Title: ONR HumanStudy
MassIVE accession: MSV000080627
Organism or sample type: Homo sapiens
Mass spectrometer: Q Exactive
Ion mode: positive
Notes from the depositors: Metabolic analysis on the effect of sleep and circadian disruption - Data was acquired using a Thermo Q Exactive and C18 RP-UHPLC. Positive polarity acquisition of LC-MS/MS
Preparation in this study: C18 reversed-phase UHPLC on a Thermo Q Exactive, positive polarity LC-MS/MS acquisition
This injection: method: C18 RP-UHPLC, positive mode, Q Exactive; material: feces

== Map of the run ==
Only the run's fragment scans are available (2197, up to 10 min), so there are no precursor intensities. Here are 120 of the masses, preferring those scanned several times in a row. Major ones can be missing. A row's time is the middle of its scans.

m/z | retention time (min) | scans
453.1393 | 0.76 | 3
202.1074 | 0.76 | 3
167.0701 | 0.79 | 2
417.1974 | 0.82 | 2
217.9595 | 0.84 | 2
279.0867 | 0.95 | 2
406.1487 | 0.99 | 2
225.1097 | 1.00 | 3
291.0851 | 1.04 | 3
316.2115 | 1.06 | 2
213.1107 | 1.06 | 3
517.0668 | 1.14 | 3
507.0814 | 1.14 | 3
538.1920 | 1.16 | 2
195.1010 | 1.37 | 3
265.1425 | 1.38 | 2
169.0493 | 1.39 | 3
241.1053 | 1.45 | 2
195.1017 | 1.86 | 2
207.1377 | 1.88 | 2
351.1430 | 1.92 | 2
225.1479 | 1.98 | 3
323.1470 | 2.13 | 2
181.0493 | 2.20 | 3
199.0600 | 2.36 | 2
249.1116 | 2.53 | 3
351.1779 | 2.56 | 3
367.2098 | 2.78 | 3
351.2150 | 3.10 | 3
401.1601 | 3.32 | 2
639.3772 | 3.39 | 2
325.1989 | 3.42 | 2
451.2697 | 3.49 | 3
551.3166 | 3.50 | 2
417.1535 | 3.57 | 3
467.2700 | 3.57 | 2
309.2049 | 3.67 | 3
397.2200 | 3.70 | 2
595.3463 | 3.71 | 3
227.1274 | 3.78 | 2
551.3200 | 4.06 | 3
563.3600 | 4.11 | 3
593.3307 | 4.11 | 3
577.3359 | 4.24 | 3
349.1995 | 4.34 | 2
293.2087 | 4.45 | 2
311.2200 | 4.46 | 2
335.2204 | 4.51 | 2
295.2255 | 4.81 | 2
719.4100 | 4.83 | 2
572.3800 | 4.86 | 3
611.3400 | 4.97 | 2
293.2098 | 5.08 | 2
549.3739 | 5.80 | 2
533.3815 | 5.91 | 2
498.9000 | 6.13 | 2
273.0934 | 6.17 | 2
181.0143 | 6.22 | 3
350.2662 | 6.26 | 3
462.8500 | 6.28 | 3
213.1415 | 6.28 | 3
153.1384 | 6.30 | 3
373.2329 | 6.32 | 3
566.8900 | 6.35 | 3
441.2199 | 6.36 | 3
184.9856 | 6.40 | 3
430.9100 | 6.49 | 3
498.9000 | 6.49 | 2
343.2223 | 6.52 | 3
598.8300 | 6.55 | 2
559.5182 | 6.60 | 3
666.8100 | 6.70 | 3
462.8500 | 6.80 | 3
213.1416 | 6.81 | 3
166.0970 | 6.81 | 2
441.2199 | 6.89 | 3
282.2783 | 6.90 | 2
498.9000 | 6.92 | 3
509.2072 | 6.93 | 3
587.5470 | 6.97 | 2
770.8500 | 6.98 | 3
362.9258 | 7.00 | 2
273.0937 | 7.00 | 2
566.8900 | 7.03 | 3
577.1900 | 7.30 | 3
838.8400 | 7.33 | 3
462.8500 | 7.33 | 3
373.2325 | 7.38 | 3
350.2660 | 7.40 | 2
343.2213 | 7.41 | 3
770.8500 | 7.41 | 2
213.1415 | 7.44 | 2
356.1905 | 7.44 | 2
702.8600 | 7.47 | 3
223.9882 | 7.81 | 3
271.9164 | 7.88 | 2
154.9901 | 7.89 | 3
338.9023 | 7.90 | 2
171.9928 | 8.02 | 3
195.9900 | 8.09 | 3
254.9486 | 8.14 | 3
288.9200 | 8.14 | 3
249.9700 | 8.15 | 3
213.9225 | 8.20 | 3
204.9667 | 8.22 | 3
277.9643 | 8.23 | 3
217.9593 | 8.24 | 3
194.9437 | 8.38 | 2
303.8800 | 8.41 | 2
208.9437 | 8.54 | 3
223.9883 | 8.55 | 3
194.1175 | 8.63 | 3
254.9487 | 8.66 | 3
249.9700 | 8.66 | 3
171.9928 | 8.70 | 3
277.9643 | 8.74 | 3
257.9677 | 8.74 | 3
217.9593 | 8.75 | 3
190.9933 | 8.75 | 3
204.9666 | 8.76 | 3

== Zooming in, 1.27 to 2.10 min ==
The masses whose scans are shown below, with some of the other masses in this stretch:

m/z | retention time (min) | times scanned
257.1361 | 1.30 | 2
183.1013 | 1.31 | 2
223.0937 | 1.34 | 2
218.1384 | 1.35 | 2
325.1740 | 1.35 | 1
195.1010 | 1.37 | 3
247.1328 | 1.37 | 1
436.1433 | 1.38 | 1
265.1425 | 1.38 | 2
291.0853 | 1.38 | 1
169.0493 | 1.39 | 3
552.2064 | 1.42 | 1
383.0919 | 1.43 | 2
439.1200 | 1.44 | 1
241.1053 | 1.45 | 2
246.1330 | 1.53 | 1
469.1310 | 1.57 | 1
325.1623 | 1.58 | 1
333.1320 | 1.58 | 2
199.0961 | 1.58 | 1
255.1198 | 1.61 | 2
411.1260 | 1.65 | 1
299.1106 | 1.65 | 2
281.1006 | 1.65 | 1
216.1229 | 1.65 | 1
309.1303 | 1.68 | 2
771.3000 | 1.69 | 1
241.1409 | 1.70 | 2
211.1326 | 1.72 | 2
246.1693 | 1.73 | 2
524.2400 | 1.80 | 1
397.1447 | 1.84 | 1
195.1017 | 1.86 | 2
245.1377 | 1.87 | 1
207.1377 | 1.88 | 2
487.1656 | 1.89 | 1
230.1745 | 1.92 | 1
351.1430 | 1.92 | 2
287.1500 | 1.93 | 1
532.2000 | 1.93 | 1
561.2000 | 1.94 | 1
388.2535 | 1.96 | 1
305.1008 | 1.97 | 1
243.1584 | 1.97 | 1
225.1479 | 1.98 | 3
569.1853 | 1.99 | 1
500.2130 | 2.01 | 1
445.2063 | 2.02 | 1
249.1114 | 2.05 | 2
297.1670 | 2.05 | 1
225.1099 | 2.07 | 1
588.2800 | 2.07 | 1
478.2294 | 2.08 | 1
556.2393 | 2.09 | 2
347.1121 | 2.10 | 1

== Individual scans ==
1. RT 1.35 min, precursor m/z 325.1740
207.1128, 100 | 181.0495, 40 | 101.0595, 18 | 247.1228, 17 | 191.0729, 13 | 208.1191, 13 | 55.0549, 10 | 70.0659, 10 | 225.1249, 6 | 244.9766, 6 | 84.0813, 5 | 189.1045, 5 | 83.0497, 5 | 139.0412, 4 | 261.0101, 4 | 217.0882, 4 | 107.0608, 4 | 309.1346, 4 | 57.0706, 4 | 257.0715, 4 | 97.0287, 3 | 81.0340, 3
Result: By mass alone: 84.0813 C5H10N+, 70.0659 C4H8N+, 55.0549 C4H7+.

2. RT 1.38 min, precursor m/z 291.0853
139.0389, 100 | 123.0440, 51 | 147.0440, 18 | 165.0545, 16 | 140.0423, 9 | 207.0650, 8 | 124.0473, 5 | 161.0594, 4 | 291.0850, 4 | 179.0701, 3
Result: Level 2: epicatechin | C15H14O6 | [M+H]+ | Oc1cc(O)c2c(c1)OC(c1ccc(O)c(O)c1)C(O)C2 The isomer 3`,4,4`,5,7-Pentahydroxyflavan (Oc1cc(O)c2c(c1)OC(c1ccc(O)c(O)c1)CC2O) fits about as well.
Assigned peaks:
- 123.0440 C7H7O2+
- 139.0389 C7H7O3+
- 147.0440 C9H7O2+
- 161.0594 C10H9O2+
- 165.0545 C9H9O3+
- 179.0701 C10H11O3+
- 207.0650 C11H11O4+ (loss of C4H4O2)
- 291.0850 C15H15O6+ (precursor)

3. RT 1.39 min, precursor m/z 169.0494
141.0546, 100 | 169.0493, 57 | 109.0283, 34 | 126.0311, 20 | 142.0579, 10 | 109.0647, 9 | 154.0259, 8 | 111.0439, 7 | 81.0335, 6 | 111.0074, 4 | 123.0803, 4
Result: Composition C8H9O4+; not identified further. (p = 1.00).
Assigned peaks:
- 81.0335 C5H5O+ (loss of C3H4O3)
- 109.0283 C6H5O2+ (loss of C2H4O2)
- 111.0074 C5H3O3+ (loss of C3H6O)
- 111.0439 C6H7O2+ (loss of C2H2O2)
- 141.0546 C7H9O3+ (loss of CO)
- 169.0493 C8H9O4+ (precursor)

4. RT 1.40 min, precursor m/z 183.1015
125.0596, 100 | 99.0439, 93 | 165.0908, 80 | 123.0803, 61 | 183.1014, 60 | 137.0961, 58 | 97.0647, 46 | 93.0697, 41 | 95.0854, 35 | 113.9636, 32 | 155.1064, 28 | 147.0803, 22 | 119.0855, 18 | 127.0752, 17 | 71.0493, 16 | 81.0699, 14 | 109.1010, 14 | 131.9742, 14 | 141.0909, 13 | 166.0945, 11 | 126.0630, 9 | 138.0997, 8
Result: Composition C10H15O3+; not identified further. (p = 1.00).
Assigned peaks:
- 71.0493 C4H7O+
- 81.0699 C6H9+
- 93.0697 C7H9+ (loss of C3H6O3)
- 95.0854 C7H11+ (loss of C3H4O3)
- 97.0647 C6H9O+ (loss of C4H6O2)
- 99.0439 C5H7O2+ (loss of C5H8O)
- 109.1010 C8H13+ (loss of C2H2O3)
- 119.0855 C9H11+ (loss of CH2O2 + H2O)
- 125.0596 C7H9O2+ (loss of C3H6O)
- 127.0752 C7H11O2+ (loss of C3H4O)
- 137.0961 C9H13O+ (loss of CH2O2)
- 141.0909 C8H13O2+ (loss of C2H2O)
- 147.0803 C10H11O+ (loss of 2 H2O)
- 155.1064 C9H15O2+ (loss of CO)
- 165.0908 C10H13O2+ (loss of H2O)
- 183.1014 C10H15O3+ (precursor)

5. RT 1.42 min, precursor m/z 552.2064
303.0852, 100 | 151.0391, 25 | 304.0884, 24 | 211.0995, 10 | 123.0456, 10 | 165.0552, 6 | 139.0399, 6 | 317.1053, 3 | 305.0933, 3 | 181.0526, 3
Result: Tentative composition C26H34NO12+. (p = 0.83).
Assigned peaks:
- 139.0399 C7H7O3+
- 151.0391 C8H7O3+
- 165.0552 C9H9O3+
- 303.0852 C16H15O6+

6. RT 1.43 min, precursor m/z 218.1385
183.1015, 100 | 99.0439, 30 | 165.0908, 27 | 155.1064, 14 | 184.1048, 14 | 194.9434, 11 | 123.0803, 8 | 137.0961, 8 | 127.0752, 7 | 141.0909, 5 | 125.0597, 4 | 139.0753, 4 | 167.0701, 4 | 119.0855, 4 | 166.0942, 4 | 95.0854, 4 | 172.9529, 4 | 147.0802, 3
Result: Likely formula C10H16O4 ([M+NH4]+, ion C10H20NO4+). (p = 0.99).
Candidates for C10H16O4 [M+NH4]+, with the chance of each:
- 6,9-dioxo-decanoic acid, CC(=O)CCC(=O)CCCCC(=O)O (18%)
- not listed (82%)
Assigned peaks:
- 99.0439 C5H7O2+
- 125.0597 C7H9O2+
- 127.0752 C7H11O2+ (loss of C3H9NO2)
- 137.0961 C9H13O+
- 139.0753 C8H11O2+
- 141.0909 C8H13O2+ (loss of C2H7NO2)
- 155.1064 C9H15O2+ (loss of CH5NO2)
- 165.0908 C10H13O2+ (loss of 2 H2O + NH3)
- 183.1015 C10H15O3+ (loss of H2O + NH3)

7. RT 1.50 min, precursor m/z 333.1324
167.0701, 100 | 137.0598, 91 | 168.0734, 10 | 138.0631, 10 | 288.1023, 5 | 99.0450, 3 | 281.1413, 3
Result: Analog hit: Epiafzelechin Trimethyl Ether | COc1ccc(C2Oc3cc(OC)cc(OC)c3CC2O)cc1 | [M+H]+ | delta +15.9949 | +O. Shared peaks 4, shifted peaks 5. Formula C18H20O6, [M+H]+. The link is tentative.
Assigned peaks:
- 137.0598 C8H9O2+
- 167.0701 C9H11O3+

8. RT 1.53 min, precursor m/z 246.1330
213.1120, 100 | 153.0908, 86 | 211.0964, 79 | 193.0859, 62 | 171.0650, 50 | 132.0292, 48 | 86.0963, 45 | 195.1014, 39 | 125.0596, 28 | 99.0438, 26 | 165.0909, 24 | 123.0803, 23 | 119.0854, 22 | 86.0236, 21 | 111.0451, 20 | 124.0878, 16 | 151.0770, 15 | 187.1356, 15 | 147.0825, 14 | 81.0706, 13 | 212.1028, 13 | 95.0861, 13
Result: Composition C11H20NO5+; not identified further. (p = 1.00).
Assigned peaks:
- 81.0706 C6H9+
- 95.0861 C7H11+
- 99.0438 C5H7O2+
- 111.0451 C6H7O2+
- 119.0854 C9H11+
- 125.0596 C7H9O2+
- 153.0908 C9H13O2+ (loss of C2H7NO3)
- 165.0909 C10H13O2+
- 171.0650 C8H11O4+ (loss of C3H9NO)
- 193.0859 C11H13O3+ (loss of 2 H2O + NH3)
- 211.0964 C11H15O4+ (loss of H2O + NH3)

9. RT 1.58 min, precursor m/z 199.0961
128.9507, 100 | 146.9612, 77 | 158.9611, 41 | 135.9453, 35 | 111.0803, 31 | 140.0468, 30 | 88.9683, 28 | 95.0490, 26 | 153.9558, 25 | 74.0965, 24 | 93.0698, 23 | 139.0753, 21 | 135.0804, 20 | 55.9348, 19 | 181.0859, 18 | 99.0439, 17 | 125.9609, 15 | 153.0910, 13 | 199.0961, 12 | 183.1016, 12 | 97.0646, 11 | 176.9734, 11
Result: Composition C10H15O4+; not identified further. A better scan would help confirm this. Some main peaks are unassigned, so the spectrum may be mixed.

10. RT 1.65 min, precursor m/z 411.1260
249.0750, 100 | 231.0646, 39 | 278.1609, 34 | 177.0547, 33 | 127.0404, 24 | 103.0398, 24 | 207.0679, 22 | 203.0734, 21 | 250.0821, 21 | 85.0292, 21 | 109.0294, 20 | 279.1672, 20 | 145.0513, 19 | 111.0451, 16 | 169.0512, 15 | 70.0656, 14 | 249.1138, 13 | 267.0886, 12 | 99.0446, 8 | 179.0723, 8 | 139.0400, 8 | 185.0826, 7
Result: Losses from the precursor: C6H10O5 to 249.0750, C6H12O6 to 231.0646. By mass alone: 111.0451 C6H7O2+, 109.0294 C6H5O2+, 85.0292 C4H5O2+, 70.0656 C4H8N+.

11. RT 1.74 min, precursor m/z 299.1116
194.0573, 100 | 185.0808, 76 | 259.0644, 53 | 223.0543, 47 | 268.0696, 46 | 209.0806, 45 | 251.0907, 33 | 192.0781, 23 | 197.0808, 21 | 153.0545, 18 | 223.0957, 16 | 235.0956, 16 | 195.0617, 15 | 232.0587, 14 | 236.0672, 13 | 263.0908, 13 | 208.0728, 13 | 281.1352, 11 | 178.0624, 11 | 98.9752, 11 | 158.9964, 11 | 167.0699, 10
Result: Composition C14H19O7+; not identified further. (p = 0.98).
Assigned peaks:
- 153.0545 C8H9O3+
- 167.0699 C9H11O3+
- 185.0808 C9H13O4+
- 197.0808 C10H13O4+
- 209.0806 C11H13O4+ (loss of C3H6O3)
- 223.0957 C12H15O4+ (loss of C2H4O3)
- 235.0956 C13H15O4+ (loss of CH2O2 + H2O)
- 251.0907 C13H15O5+ (loss of CH4O2)
- 263.0908 C14H15O5+ (loss of 2 H2O)

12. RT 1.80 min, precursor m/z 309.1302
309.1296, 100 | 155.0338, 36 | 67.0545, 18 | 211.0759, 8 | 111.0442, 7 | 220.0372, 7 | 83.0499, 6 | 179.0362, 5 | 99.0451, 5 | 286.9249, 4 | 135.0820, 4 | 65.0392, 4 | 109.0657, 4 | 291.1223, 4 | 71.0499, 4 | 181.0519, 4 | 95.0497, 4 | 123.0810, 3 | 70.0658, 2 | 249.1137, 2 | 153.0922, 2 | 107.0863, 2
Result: Composition C14H22NaO6+; not identified further. This ion alone may not settle the call. (p = 0.96).
Assigned peaks:
- 65.0392 C5H5+
- 67.0545 C5H7+
- 71.0499 C4H7O+
- 83.0499 C5H7O+
- 95.0497 C6H7O+
- 99.0451 C5H7O2+
- 107.0863 C8H11+
- 109.0657 C7H9O+
- 111.0442 C6H7O2+
- 153.0922 C9H13O2+
- 155.0338 C7H7O4+
- 249.1137 C14H17O4+
- 291.1223 C14H20NaO5+ (loss of H2O)
- 309.1296 C14H22NaO6+ (precursor)

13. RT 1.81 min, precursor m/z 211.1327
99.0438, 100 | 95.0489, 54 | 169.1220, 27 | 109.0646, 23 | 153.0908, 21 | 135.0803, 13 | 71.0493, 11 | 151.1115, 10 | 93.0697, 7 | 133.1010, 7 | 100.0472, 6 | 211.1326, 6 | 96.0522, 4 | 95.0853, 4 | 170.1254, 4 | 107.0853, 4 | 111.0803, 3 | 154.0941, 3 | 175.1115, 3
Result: Composition C12H19O3+; not identified further. (p = 1.00).
Assigned peaks:
- 71.0493 C4H7O+
- 93.0697 C7H9+
- 95.0489 C6H7O+
- 99.0438 C5H7O2+
- 109.0646 C7H9O+
- 133.1010 C10H13+ (loss of C2H6O3)
- 135.0803 C9H11O+ (loss of C3H8O2)
- 151.1115 C10H15O+ (loss of C2H4O2)
- 153.0908 C9H13O2+ (loss of C3H6O)
- 169.1220 C10H17O2+ (loss of C2H2O)
- 211.1326 C12H19O3+ (precursor)

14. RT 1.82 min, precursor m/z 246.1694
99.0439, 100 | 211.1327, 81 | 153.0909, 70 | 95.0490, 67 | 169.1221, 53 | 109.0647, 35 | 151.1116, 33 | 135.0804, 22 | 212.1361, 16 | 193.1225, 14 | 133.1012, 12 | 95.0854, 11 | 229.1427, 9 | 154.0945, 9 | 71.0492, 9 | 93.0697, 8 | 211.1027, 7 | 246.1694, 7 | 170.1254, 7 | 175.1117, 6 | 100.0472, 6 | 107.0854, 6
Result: Composition C12H24NO4+; not identified further. (p = 1.00).
Assigned peaks:
- 71.0492 C4H7O+
- 93.0697 C7H9+
- 95.0490 C6H7O+
- 95.0854 C7H11+
- 99.0439 C5H7O2+
- 107.0854 C8H11+
- 109.0647 C7H9O+
- 133.1012 C10H13+
- 135.0804 C9H11O+
- 151.1116 C10H15O+
- 153.0909 C9H13O2+
- 169.1221 C10H17O2+ (loss of C2H7NO2)
- 175.1117 C12H15O+
- 193.1225 C12H17O2+ (loss of 2 H2O + NH3)
- 211.1327 C12H19O3+ (loss of H2O + NH3)
- 229.1427 C12H21O4+ (loss of NH3)
- 246.1694 C12H24NO4+ (precursor)

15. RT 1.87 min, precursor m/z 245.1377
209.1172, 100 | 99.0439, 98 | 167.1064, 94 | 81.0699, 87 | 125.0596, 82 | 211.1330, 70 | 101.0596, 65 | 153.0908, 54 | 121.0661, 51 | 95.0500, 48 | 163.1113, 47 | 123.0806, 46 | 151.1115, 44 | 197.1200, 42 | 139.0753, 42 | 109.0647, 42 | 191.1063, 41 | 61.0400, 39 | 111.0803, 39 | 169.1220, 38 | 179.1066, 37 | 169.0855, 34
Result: Composition C12H21O5+; not identified further. (p = 1.00).
Assigned peaks:
- 81.0699 C6H9+
- 95.0500 C6H7O+
- 99.0439 C5H7O2+
- 101.0596 C5H9O2+
- 109.0647 C7H9O+
- 111.0803 C7H11O+
- 125.0596 C7H9O2+
- 139.0753 C8H11O2+
- 151.1115 C10H15O+ (loss of C2H6O4)
- 153.0908 C9H13O2+ (loss of C3H8O3)
- 163.1113 C11H15O+
- 167.1064 C10H15O2+ (loss of C2H6O3)
- 169.0855 C9H13O3+ (loss of C3H8O2)
- 169.1220 C10H17O2+ (loss of C2H4O3)
- 179.1066 C11H15O2+
- 191.1063 C12H15O2+ (loss of 3 H2O)
- 209.1172 C12H17O3+ (loss of 2 H2O)

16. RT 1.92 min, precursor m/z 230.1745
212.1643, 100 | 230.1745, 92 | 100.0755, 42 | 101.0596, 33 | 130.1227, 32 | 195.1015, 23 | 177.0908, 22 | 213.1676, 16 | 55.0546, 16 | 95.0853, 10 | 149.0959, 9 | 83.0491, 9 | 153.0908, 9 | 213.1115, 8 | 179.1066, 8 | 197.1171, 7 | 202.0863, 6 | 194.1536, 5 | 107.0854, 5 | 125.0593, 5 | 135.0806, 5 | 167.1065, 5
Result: Likely formula C12H23NO3 ([M+H]+, ion C12H24NO3+). (p = 0.81).
Assigned peaks:
- 55.0546 C4H7+
- 83.0491 C5H7O+
- 95.0853 C7H11+
- 100.0755 C5H10NO+
- 101.0596 C5H9O2+
- 107.0854 C8H11+
- 125.0593 C7H9O2+
- 130.1227 C7H16NO+
- 135.0806 C9H11O+
- 149.0959 C10H13O+
- 153.0908 C9H13O2+
- 167.1065 C10H15O2+
- 194.1536 C12H20NO+ (loss of 2 H2O)
- 212.1643 C12H22NO2+ (loss of H2O)
- 230.1745 C12H24NO3+ (precursor)

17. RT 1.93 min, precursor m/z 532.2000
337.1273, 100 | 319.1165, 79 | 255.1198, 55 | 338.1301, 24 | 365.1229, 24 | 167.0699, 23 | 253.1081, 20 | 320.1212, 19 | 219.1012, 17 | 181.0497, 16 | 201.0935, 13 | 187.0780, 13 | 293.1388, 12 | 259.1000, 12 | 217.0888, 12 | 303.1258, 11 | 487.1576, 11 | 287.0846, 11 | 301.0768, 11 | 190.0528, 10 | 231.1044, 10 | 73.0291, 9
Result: By mass alone: 73.0291 C3H5O2+. Candidate ion formulas, none certain: C27H34NO8S+ 0.17.

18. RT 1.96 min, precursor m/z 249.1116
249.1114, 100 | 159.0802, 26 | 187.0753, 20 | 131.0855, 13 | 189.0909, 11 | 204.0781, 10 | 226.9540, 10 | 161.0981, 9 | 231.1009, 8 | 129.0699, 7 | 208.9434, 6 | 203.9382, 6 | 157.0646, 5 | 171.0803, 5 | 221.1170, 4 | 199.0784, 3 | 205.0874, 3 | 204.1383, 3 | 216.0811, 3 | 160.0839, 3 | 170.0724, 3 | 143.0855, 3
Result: Composition C14H17O4+; not identified further. (p = 1.00).
Assigned peaks:
- 129.0699 C10H9+
- 131.0855 C10H11+
- 143.0855 C11H11+
- 157.0646 C11H9O+ (loss of C3H8O3)
- 159.0802 C11H11O+ (loss of C3H6O3)
- 171.0803 C12H11O+ (loss of C2H6O3)
- 187.0753 C12H11O2+ (loss of C2H6O2)
- 189.0909 C12H13O2+ (loss of C2H4O2)
- 205.0874 C12H13O3+ (loss of C2H4O)
- 221.1170 C13H17O3+ (loss of CO)
- 231.1009 C14H15O3+ (loss of H2O)
- 249.1114 C14H17O4+ (precursor)

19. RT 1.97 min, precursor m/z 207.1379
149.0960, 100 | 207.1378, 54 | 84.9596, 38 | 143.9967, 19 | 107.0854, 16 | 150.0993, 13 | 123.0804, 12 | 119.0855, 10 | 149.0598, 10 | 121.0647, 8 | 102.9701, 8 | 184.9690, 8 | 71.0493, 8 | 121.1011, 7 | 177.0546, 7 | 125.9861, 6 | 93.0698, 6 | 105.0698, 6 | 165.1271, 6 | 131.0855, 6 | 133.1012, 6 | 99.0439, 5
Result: Composition C13H19O2+; not identified further. (p = 1.00).
Assigned peaks:
- 71.0493 C4H7O+
- 93.0698 C7H9+
- 99.0439 C5H7O2+
- 105.0698 C8H9+
- 107.0854 C8H11+
- 119.0855 C9H11+ (loss of C4H8O2)
- 121.0647 C8H9O+ (loss of C5H10O)
- 121.1011 C9H13+ (loss of C4H6O2)
- 131.0855 C10H11+ (loss of C3H8O2)
- 133.1012 C10H13+ (loss of C3H6O2)
- 149.0598 C9H9O2+ (loss of C4H10)
- 149.0960 C10H13O+ (loss of C3H6O)
- 165.1271 C11H17O+ (loss of C2H2O)
- 207.1378 C13H19O2+ (precursor)

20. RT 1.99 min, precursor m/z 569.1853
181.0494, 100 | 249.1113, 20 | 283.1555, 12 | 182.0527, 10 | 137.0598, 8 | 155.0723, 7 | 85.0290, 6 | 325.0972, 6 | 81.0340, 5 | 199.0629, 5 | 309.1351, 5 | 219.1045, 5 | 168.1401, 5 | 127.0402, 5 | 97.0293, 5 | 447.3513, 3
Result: Likely formula C26H32O14 ([M+H]+, ion C26H33O14+). (p = 0.79). Likely class: Tannins.
Assigned peaks:
- 81.0340 C5H5O+
- 85.0290 C4H5O2+
- 97.0293 C5H5O2+
- 137.0598 C8H9O2+
- 181.0494 C9H9O4+
- 249.1113 C14H17O4+
- 283.1555 C15H23O5+
- 309.1351 C16H21O6+

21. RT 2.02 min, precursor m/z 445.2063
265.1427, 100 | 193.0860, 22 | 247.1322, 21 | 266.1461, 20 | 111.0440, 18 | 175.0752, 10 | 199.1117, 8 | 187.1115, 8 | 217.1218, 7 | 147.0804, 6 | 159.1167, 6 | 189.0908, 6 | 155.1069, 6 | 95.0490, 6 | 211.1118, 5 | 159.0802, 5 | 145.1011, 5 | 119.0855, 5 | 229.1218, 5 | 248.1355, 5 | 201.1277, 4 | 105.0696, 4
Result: Level 2: C21H32O10 | [M+H]+ | CC(C=CC1(O)C2(C)COC1(C)CC(OC1OC(CO)C(O)C(O)C1O)C2)=CC(=O)O Stereochemistry is not determined. (Lipids and lipid-like molecules > Prenol lipids).
Assigned peaks:
- 95.0490 C6H7O+
- 105.0696 C8H9+
- 111.0440 C6H7O2+
- 119.0855 C9H11+
- 145.1011 C11H13+
- 147.0804 C10H11O+
- 159.0802 C11H11O+
- 159.1167 C12H15+
- 175.0752 C11H11O2+
- 187.1115 C13H15O+
- 189.0908 C12H13O2+
- 193.0860 C11H13O3+
- 199.1117 C14H15O+
- 201.1277 C14H17O+
- 211.1118 C15H15O+
- 217.1218 C14H17O2+
- 229.1218 C15H17O2+
- 247.1322 C15H19O3+
- 265.1427 C15H21O4+

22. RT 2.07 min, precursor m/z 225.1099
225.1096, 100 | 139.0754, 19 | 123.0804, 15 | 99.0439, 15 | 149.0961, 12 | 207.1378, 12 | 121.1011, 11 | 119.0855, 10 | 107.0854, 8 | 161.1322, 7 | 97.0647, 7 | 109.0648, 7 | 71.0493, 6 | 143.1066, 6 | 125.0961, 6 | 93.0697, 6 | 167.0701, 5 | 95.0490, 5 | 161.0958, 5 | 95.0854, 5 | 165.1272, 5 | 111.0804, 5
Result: Tentative composition C10H18NaO4+. This spectrum alone may not be enough to confirm it. (p = 0.58).
Assigned peaks:
- 71.0493 C4H7O+
- 93.0697 C7H9+
- 95.0490 C6H7O+
- 95.0854 C7H11+
- 97.0647 C6H9O+
- 99.0439 C5H7O2+
- 107.0854 C8H11+
- 109.0648 C7H9O+
- 111.0804 C7H11O+
- 119.0855 C9H11+
- 121.1011 C9H13+
- 139.0754 C8H11O2+
- 143.1066 C8H15O2+ (loss of C2H3NaO2)
- 149.0961 C10H13O+
- 225.1096 C10H18NaO4+ (precursor)

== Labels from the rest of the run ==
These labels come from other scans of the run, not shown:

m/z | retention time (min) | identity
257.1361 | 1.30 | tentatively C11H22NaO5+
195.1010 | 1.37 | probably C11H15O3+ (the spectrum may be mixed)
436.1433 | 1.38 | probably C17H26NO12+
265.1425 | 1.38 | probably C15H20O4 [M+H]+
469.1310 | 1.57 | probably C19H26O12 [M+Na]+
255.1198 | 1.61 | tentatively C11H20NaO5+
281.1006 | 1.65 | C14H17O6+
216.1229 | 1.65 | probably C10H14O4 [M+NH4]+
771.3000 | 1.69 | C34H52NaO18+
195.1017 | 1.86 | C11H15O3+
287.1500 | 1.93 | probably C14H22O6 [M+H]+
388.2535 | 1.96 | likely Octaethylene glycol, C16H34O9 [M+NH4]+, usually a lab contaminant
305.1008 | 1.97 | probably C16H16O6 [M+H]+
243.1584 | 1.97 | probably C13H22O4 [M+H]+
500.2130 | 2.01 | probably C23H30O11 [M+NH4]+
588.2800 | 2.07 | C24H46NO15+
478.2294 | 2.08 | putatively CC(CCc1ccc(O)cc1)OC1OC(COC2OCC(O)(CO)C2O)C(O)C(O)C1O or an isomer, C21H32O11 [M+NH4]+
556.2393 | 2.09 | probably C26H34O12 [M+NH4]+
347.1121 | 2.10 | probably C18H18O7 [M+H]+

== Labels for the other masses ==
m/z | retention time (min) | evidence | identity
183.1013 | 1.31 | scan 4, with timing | probably [M+H-H2O]+ of the molecule that gives 218.1384 (C10H16O4)
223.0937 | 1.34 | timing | probably [M+Na]+ of the molecule that gives 218.1384 (C10H16O4)
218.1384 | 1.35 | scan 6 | probably C10H16O4 [M+NH4]+
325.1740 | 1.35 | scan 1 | not assigned
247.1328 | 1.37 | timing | probably [M+H-H2O]+ of the molecule that gives 265.1425 (C15H20O4)
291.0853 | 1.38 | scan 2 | putatively epicatechin or an isomer, C15H14O6 [M+H]+
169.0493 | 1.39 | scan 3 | C8H9O4+
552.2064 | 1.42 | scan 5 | tentatively C26H34NO12+
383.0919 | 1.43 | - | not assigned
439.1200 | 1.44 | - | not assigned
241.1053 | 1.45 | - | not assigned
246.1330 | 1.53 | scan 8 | C11H20NO5+
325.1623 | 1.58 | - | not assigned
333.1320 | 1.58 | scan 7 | probably C18H20O6 [M+H]+
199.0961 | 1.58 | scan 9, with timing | probably [M+H]+ of the molecule that gives 216.1229 (C10H14O4)
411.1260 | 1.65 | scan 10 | not assigned
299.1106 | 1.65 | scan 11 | C14H19O7+
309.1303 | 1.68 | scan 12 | probably C14H22NaO6+
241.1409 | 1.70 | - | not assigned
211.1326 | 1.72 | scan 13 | C12H19O3+
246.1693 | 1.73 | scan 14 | C12H24NO4+
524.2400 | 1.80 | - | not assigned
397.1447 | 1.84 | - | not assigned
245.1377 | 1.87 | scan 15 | C12H21O5+
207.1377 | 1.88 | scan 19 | C13H19O2+
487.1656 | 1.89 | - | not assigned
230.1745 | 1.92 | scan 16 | probably C12H23NO3 [M+H]+
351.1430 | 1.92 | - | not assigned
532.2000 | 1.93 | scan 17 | not assigned
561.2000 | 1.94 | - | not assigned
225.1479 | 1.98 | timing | probably [M+H-H2O]+ of the molecule that gives 243.1584 (C13H22O4)
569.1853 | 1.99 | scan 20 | probably C26H32O14 [M+H]+
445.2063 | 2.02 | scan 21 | putatively CC(C=CC1(O)C2(C)COC1(C)CC(OC1OC(CO)C(O)C(O)C1O)C2)=CC(=O)O or an isomer, C21H32O10 [M+H]+
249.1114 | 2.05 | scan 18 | C14H17O4+
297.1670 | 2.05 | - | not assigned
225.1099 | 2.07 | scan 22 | tentatively C10H18NaO4+

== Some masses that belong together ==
- At 1.35 min, 3 masses probably come from one molecule, C10H16O4: 218.1384 [M+NH4]+, 223.0937 [M+Na]+ and 183.1013 [M+H-H2O]+.
- At 1.38 min, 2 masses probably come from one molecule, C15H20O4: 265.1425 [M+H]+ and 247.1328 [M+H-H2O]+.
- At 1.65 min, 2 masses probably come from one molecule, C10H14O4: 216.1229 [M+NH4]+ and 199.0961 [M+H]+.
- At 1.97 min, 2 masses probably come from one molecule, C13H22O4: 243.1584 [M+H]+ and 225.1479 [M+H-H2O]+.